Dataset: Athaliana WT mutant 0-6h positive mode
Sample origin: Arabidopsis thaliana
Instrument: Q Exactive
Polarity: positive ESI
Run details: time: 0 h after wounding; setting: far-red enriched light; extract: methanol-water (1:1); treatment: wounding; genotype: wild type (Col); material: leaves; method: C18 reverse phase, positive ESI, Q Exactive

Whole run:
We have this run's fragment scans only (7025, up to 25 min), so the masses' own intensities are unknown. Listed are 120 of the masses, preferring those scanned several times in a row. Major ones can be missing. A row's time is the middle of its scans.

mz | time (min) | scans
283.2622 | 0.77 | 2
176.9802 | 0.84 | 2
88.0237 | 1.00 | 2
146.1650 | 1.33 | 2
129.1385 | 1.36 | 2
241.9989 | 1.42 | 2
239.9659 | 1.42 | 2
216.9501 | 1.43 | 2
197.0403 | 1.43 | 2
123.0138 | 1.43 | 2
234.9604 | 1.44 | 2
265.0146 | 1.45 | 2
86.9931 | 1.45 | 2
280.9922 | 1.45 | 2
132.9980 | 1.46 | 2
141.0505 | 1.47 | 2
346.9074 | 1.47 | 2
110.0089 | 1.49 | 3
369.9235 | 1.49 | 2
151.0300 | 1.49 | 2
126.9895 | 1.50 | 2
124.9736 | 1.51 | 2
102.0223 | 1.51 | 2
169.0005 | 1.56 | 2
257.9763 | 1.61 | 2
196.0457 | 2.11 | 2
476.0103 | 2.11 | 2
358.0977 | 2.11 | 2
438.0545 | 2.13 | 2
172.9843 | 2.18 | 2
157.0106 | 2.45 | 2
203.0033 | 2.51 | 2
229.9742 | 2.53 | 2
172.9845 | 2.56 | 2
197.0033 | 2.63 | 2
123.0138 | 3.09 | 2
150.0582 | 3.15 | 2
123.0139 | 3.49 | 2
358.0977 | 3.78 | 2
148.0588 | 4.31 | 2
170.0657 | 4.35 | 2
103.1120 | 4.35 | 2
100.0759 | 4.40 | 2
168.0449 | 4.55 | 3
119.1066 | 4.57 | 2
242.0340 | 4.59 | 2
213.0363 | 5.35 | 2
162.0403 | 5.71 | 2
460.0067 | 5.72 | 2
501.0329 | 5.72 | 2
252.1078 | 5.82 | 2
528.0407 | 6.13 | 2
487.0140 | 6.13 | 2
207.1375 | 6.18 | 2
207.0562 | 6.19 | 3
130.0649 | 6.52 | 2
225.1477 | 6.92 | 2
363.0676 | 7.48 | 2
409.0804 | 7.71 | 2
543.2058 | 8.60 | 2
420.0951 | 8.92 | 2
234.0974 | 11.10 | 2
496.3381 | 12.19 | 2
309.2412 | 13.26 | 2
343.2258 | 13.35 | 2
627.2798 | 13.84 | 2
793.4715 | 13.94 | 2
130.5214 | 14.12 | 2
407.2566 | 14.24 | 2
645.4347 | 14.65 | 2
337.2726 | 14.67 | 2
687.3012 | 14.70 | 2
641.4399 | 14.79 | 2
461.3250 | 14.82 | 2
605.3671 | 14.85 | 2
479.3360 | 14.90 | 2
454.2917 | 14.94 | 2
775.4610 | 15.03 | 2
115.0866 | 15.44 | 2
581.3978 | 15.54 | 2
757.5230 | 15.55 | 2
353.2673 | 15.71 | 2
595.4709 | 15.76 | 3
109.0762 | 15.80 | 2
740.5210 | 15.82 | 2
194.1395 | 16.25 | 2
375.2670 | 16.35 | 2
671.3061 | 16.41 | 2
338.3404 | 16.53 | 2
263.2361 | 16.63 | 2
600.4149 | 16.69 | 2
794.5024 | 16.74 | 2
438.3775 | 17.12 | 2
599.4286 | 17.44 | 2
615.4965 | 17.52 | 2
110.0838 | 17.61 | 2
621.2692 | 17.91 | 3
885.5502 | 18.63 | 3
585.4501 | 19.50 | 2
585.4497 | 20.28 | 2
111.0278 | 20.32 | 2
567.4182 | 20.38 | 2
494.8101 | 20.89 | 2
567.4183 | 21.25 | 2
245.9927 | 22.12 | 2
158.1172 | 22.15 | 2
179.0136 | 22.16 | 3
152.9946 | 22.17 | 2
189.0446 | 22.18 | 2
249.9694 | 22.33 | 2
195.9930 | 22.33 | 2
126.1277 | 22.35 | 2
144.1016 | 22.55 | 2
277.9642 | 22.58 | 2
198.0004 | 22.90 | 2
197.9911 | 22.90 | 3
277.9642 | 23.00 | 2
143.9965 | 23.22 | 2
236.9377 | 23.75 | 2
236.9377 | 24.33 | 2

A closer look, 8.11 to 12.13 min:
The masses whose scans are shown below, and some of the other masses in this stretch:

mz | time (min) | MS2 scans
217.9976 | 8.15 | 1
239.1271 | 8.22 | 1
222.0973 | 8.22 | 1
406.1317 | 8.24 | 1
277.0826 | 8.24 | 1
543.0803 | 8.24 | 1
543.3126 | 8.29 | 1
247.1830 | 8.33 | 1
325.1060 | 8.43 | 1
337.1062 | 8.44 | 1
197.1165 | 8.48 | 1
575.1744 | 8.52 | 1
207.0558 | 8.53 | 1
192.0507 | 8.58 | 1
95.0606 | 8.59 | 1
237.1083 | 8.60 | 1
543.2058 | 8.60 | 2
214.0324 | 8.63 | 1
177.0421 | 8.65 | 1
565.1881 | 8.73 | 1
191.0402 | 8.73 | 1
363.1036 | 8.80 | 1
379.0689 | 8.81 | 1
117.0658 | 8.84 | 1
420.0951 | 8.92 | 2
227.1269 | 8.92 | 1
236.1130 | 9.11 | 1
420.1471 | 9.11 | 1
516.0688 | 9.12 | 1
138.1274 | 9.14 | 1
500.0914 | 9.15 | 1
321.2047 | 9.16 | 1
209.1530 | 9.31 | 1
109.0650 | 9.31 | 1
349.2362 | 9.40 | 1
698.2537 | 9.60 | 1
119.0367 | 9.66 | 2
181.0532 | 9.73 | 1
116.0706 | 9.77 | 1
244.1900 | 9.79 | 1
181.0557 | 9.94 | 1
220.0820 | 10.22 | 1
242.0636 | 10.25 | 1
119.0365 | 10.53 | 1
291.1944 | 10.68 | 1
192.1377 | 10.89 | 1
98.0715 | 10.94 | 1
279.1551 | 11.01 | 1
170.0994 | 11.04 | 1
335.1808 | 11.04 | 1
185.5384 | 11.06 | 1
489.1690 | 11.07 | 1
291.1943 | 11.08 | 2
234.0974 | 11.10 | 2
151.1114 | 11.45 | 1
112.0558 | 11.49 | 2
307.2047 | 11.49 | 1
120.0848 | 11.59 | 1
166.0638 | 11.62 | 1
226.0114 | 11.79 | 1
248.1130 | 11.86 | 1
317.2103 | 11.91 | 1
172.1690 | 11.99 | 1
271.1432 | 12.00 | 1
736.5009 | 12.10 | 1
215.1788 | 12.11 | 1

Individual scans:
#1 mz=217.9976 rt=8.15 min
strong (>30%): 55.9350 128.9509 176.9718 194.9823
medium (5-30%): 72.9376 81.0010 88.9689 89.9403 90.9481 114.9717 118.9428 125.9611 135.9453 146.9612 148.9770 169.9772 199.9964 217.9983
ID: Likely inorganic or metal-containing ion. (p = 0.80)

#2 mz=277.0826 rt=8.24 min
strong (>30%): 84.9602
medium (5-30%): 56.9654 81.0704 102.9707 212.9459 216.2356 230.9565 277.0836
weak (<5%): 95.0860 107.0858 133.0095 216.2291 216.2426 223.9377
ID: Composition C13H18KO4+; not identified further. This ion alone may not settle the call. Some main peaks are unassigned, so the spectrum may be mixed.

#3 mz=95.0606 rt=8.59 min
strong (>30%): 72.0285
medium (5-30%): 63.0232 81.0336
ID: By mass alone: 63.0232 C5H3+. Formula: undetermined. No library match.

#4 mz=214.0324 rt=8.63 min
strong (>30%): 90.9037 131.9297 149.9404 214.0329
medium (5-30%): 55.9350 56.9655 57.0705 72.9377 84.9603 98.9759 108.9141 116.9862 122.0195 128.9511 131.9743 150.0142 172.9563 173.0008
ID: Composition C7H13NNaOS2+; not identified further. This ion alone may not settle the call. Some main peaks are unassigned, so the spectrum may be mixed.

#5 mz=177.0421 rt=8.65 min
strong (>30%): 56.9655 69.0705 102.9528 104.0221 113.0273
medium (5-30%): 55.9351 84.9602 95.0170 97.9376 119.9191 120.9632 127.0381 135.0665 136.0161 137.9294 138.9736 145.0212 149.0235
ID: Neutral losses: CH2O2 + H2O to 113.0273. By mass alone: 69.0705 C5H9+. Formula: undetermined. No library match.

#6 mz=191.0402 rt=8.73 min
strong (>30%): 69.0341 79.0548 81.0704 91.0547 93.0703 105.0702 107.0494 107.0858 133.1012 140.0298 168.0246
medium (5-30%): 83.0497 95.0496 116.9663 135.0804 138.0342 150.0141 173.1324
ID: Formula: undetermined. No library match.

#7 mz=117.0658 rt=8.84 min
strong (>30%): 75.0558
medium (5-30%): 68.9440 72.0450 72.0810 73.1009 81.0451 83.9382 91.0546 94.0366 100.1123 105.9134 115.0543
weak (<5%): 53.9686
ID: C4H9N2O2+; most likely C4H8N2O2 as [M+H]+. No structure assigned. A better scan would help confirm this. (p = 0.76).
Possible structures for C4H8N2O2 [M+H]+ (probability):
  N-Acetylglycinamide, CC(=O)NCC(N)=O 0.20
  CC(=O)NNC(C)=O 0.16
  other 0.64
Peak assignments:
  m/z 81.0451 C4H5N2+ (loss of 2 H2O)
  m/z 75.0558 C2H7N2O+ (loss of C2H2O)
  m/z 72.0450 C3H6NO+ (loss of CH3NO)

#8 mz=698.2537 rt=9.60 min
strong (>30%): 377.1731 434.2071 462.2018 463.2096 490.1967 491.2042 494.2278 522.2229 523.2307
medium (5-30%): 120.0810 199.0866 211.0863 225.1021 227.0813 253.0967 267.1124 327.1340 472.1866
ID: Neutral losses: C6H8O6 to 522.2229. By mass alone: 120.0810 C8H10N+. Often a marker: 120.0810 (phenylalanine immonium); isomers are possible. Ranked ion formulas (unconfirmed): C34H40N3O13+ 0.10. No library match.

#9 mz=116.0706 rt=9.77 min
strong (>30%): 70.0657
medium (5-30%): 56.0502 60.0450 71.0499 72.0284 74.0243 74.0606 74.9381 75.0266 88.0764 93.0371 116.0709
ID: Tentatively Proline, O=C(O)C1CCCN1 or a related isomer (C5H9NO2, [M+H]+). (p = 0.69).
Possible structures for C5H9NO2 [M+H]+ (probability):
  Proline, O=C(O)C1CCCN1 0.35
  other 0.65
Peak assignments:
  m/z 116.0709 C5H10NO2+ (precursor)
  m/z 88.0764 C4H10NO+ (loss of CO)
  m/z 74.0606 C3H8NO+ (loss of C2H2O)
  m/z 74.0243 C2H4NO2+ (loss of C3H6)
  m/z 71.0499 C4H7O+ (loss of CH3NO)
  m/z 70.0657 C4H8N+ (loss of CH2O2)
  m/z 60.0450 C2H6NO+ (loss of C3H4O)
  m/z 56.0502 C3H6N+ (loss of C2H4O2)

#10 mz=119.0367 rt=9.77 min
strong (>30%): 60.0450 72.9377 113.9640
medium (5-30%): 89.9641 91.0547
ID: Formula: undetermined. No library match.

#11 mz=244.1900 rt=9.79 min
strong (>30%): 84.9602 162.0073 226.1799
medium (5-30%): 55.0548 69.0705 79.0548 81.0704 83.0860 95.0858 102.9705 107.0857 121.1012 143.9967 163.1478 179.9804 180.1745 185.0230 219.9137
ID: C13H26NO3+; most likely C13H25NO3 as [M+H]+. No structure assigned. (p = 0.82).
Possible structures for C13H25NO3 [M+H]+ (probability):
  N-Undecanoylglycine, CCCCCCCCCCC(=O)NCC(=O)O 0.20
  other 0.80
Peak assignments:
  m/z 226.1799 C13H24NO2+ (loss of H2O)
  m/z 180.1745 C12H22N+ (loss of CH2O2 + H2O)
  m/z 163.1478 C12H19+
  m/z 121.1012 C9H13+
  m/z 107.0857 C8H11+
  m/z 95.0858 C7H11+ (loss of C6H15NO3)
  m/z 83.0860 C6H11+ (loss of C7H15NO3)
  m/z 81.0704 C6H9+ (loss of C7H17NO3)
  m/z 79.0548 C6H7+
  m/z 69.0705 C5H9+ (loss of C8H17NO3)
  m/z 55.0548 C4H7+ (loss of C9H19NO3)

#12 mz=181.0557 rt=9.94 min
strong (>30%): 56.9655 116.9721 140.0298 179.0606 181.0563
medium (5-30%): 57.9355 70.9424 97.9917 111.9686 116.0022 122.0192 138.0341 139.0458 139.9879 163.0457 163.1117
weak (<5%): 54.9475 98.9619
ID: Neutral losses: H2O to 163.0457, C2H2O to 139.0458. Formula: undetermined. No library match.

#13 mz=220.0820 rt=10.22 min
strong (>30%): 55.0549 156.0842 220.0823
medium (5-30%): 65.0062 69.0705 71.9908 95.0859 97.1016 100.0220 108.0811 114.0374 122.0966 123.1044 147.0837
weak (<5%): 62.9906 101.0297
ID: 7-Methylsulfinylheptyl isothiocyanate, C9H17NOS2, [M+H]+, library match (level 2). SMILES CS(=O)CCCCCCCN=C=S. Belongs to Sulfoxides.
Peak assignments:
  m/z 220.0823 C9H18NOS2+ (precursor)
  m/z 156.0842 C8H14NS+ (*CCCCCCCN=C=S)
  m/z 147.0837 C7H15OS+ (*CCCCCCS(C)=O)
  m/z 122.0966 C8H12N+
  m/z 114.0374 C5H8NS+ (*CCCCN=C=S)
  m/z 108.0811 C7H10N+
  m/z 100.0220 C4H6NS+ (*CCCN=C=S)
  m/z 97.1016 C7H13+ (loss of C2H5NOS2)
  m/z 95.0859 C7H11+ (loss of C2H7NOS2)
  m/z 71.9908 C2H2NS+ (loss of C7H16OS)
  m/z 69.0705 C5H9+ (loss of C4H9NOS2)
  m/z 65.0062 CH5OS+ (loss of C8H13NS)
  m/z 55.0549 C4H7+ (loss of C5H11NOS2)

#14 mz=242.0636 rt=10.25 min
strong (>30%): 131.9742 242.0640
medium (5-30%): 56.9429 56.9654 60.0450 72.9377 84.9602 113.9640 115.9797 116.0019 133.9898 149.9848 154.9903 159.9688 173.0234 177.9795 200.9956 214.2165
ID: Elutes with scan 13, and the two masses fit one molecule, C9H17NOS2, as [M+H]+ there and [M+Na]+ here. That would make the ion C9H17NNaOS2+.

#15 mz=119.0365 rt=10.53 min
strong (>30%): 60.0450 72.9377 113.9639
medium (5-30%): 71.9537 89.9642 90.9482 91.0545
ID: Formula: undetermined. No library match.

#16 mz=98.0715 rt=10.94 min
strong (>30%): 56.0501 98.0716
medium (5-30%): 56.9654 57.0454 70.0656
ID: C4H8N3+; most likely C4H7N3 as [M+H]+. No structure assigned. (p = 0.89).
Peak assignments:
  m/z 98.0716 C4H8N3+ (precursor)
  m/z 57.0454 C2H5N2+ (loss of C2H3N)
  m/z 56.0501 C3H6N+ (loss of CH2N2)

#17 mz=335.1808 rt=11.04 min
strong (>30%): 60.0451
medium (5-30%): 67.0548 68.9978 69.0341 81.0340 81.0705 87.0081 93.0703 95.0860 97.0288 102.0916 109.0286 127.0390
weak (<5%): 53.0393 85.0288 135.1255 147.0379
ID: Ranked ion formulas (unconfirmed): C14H27N2O7+ 0.59. Assuming C14H27N2O7+: fragments: 127.0390 C6H7O3+, 109.0286 C6H5O2+, 102.0916 C5H12NO+, 97.0288 C5H5O2+, 95.0860 C7H11+, 93.0703 C7H9+, 87.0081 C3H3O3+, 85.0288 C4H5O2+, 81.0705 C6H9+, 81.0340 C5H5O+, 69.0341 C4H5O+, 68.9978 C3HO2+, 67.0548 C5H7+, 60.0451 C2H6NO+, 53.0393 C4H5+. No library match.

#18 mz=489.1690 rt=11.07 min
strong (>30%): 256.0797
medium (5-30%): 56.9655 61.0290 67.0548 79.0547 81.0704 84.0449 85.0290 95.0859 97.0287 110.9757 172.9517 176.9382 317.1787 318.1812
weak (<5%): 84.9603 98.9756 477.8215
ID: By mass alone: 97.0287 C5H5O2+, 95.0859 C7H11+, 85.0290 C4H5O2+, 84.0449 C4H6NO+, 81.0704 C6H9+, 79.0547 C6H7+, 67.0548 C5H7+, 61.0290 C2H5O2+. Formula: undetermined. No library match.

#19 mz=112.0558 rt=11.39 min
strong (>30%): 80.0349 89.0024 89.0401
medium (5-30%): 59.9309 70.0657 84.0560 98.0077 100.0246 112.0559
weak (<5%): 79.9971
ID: Formula: undetermined. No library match.

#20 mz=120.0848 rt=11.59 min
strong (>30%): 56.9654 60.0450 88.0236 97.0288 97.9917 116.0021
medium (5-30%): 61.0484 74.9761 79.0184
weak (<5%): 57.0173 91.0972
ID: Formula: undetermined. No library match.

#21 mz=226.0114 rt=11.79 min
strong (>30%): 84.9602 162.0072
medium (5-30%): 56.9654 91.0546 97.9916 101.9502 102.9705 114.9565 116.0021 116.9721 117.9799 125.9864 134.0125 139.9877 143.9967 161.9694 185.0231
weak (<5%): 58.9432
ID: Likely inorganic or metal-containing ion. (p = 0.80)

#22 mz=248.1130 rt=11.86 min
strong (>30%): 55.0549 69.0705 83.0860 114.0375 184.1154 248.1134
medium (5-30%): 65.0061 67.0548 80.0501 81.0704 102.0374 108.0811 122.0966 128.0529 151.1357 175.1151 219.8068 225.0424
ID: Tentatively 1-isothiocyanato-9-(methylsulfinyl)nonane, C[S+]([O-])CCCCCCCCCN=C=S or a related isomer (C11H21NOS2, [M+H]+). (p = 0.52). Likely class: Sulfoxides.
Possible structures for C11H21NOS2 [M+H]+ (probability):
  1-isothiocyanato-9-(methylsulfinyl)nonane, C[S+]([O-])CCCCCCCCCN=C=S 0.42
  other 0.58
Peak assignments:
  m/z 248.1134 C11H22NOS2+ (precursor)
  m/z 184.1154 C10H18NS+ (loss of CH4OS)
  m/z 175.1151 C9H19OS+ (loss of C2H3NS)
  m/z 128.0529 C6H10NS+ (loss of C5H12OS)
  m/z 122.0966 C8H12N+
  m/z 114.0375 C5H8NS+ (loss of C6H14OS)
  m/z 108.0811 C7H10N+
  m/z 102.0374 C4H8NS+ (loss of C7H14OS)
  m/z 83.0860 C6H11+ (loss of C5H11NOS2)
  m/z 81.0704 C6H9+ (loss of C5H13NOS2)
  m/z 80.0501 C5H6N+
  m/z 69.0705 C5H9+ (loss of C6H13NOS2)
  m/z 67.0548 C5H7+ (loss of C6H15NOS2)
  m/z 65.0061 CH5OS+ (loss of C10H17NS)
  m/z 55.0549 C4H7+ (loss of C7H15NOS2)

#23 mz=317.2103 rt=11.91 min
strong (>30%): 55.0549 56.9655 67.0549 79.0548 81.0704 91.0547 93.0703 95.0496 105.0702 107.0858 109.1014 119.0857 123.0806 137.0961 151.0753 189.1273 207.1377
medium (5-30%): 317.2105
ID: C20H29O3+; most likely C20H28O3 as [M+H]+. No structure assigned. (p = 0.76).
Possible structures for C20H28O3 [M+H]+ (probability):
  hydroxyretinoate, CC(C=CC1=C(C)C(O)CCC1(C)C)=CC=CC(C)=CC(=O)O 0.11
  CC(C=CC1=C(C)C(=O)C(O)CC1(C)C)=CC=CC(C)=CCO 0.07
  CC(C=CC=C(C)C=CC(=O)C1(C)CC(O)CC1(C)C)=CC=O 0.05
  CC(C=CC=C(C)C=CC12OC1(C)CC(O)CC2(C)C)=CC=O (in silico) 0.03
  other 0.74
Peak assignments:
  m/z 317.2105 C20H29O3+ (precursor)
  m/z 207.1377 C13H19O2+ (loss of C7H10O)
  m/z 189.1273 C13H17O+ (loss of C7H12O2)
  m/z 151.0753 C9H11O2+ (loss of C11H18O)
  m/z 137.0961 C9H13O+ (loss of C11H16O2)
  m/z 123.0806 C8H11O+ (loss of C12H18O2)
  m/z 119.0857 C9H11+ (loss of C11H18O3)
  m/z 109.1014 C8H13+
  m/z 107.0858 C8H11+
  m/z 105.0702 C8H9+
  m/z 95.0496 C6H7O+
  m/z 93.0703 C7H9+
  m/z 91.0547 C7H7+
  m/z 81.0704 C6H9+
  m/z 79.0548 C6H7+
  m/z 67.0549 C5H7+
  m/z 55.0549 C4H7+

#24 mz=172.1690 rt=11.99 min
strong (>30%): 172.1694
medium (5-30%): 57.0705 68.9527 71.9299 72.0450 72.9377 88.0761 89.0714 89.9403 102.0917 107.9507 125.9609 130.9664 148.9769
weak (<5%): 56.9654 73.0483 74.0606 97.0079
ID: C10H22NO+; most likely C10H21NO as [M+H]+. No structure assigned.

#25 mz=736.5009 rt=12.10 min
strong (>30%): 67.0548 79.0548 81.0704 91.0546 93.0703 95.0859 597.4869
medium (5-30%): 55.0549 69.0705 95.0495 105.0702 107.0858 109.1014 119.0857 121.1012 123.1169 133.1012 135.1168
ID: By mass alone: 135.1168 C10H15+, 133.1012 C10H13+, 123.1169 C9H15+, 121.1012 C9H13+, 119.0857 C9H11+, 109.1014 C8H13+, 107.0858 C8H11+, 105.0702 C8H9+, 95.0859 C7H11+, 95.0495 C6H7O+, 93.0703 C7H9+, 91.0546 C7H7+, 81.0704 C6H9+, 79.0548 C6H7+, 69.0705 C5H9+, 67.0548 C5H7+, 55.0549 C4H7+. Often a marker: 91.0546 (benzyl or tropylium); isomers are possible. Ranked ion formulas (unconfirmed): C41H70NO10+ 0.13. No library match. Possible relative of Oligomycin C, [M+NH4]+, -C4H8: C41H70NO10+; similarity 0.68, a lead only.

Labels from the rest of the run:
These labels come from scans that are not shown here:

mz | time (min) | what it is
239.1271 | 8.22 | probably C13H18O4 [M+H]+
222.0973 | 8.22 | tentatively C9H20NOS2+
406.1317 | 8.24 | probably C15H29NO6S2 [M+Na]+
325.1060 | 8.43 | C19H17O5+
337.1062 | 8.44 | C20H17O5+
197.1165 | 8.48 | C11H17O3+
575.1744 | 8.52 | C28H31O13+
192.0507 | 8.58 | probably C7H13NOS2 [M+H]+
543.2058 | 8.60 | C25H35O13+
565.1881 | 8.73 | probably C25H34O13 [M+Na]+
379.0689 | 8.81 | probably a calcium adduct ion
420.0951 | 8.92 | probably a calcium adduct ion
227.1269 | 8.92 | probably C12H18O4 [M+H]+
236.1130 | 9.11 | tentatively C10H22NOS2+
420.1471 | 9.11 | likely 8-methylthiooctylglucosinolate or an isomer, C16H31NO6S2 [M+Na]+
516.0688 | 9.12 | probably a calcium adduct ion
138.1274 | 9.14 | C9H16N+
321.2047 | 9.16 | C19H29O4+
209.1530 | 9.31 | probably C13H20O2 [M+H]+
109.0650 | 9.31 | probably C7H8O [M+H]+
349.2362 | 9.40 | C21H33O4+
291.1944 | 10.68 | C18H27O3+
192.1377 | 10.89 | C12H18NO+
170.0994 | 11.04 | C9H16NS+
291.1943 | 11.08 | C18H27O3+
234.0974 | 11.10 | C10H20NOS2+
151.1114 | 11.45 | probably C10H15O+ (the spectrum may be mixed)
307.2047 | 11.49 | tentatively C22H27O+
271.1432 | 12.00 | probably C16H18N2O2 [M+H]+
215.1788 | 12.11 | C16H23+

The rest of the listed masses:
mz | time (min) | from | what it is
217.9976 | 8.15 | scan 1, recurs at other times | probably an inorganic or metal-containing ion (perhaps background, or a peak's tail)
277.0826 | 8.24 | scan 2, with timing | probably [M+K]+ of the molecule that gives 239.1271 (C13H18O4)
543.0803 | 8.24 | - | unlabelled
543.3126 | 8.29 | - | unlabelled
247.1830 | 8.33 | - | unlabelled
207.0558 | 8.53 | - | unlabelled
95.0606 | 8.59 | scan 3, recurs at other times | unlabelled (perhaps background, or a peak's tail)
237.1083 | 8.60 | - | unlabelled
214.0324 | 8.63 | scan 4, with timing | probably [M+Na]+ of the molecule that gives 192.0507 (C7H13NOS2)
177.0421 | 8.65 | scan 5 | unlabelled
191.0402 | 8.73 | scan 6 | unlabelled
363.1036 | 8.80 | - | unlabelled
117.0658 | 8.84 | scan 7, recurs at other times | probably C4H8N2O2 [M+H]+ (perhaps background, or a peak's tail)
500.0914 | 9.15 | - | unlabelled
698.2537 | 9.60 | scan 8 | unlabelled
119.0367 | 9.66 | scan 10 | unlabelled
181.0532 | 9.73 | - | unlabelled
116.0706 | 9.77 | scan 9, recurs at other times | tentatively Proline or an isomer, C5H9NO2 [M+H]+ (perhaps background, or a peak's tail)
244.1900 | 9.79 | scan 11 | probably C13H25NO3 [M+H]+
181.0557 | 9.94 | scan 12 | unlabelled
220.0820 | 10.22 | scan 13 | putatively 7-Methylsulfinylheptyl isothiocyanate, C9H17NOS2 [M+H]+
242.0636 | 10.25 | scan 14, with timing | probably [M+Na]+ of the molecule that gives 220.0820 (putatively 7-Methylsulfinylheptyl isothiocyanate)
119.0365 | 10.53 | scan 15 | unlabelled
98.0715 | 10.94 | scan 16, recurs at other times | probably C4H7N3 [M+H]+ (perhaps background, or a peak's tail)
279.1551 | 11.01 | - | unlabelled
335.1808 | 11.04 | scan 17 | unlabelled
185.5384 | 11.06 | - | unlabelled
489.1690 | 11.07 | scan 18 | unlabelled
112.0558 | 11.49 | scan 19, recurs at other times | unlabelled (perhaps background, or a peak's tail)
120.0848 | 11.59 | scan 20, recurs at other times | unlabelled (perhaps background, or a peak's tail)
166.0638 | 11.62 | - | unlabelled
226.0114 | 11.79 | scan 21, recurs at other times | probably an inorganic or metal-containing ion (perhaps background, or a peak's tail)
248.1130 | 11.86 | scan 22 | tentatively 1-isothiocyanato-9-(methylsulfinyl)nonane or an isomer, C11H21NOS2 [M+H]+
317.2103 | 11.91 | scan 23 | probably C20H28O3 [M+H]+
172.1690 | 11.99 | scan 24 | probably C10H21NO [M+H]+
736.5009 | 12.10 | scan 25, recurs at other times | unlabelled (perhaps background, or a peak's tail)

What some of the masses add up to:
- At 8.22 min, 2 masses probably come from one molecule, C13H18O4: 239.1271 [M+H]+ and 277.0826 [M+K]+.
- At 8.58 min, 2 masses probably come from one molecule, C7H13NOS2: 192.0507 [M+H]+ and 214.0324 [M+Na]+.
- At 10.22 min, 2 masses probably come from one molecule, putatively 7-Methylsulfinylheptyl isothiocyanate (C9H17NOS2): 220.0820 [M+H]+ and 242.0636 [M+Na]+.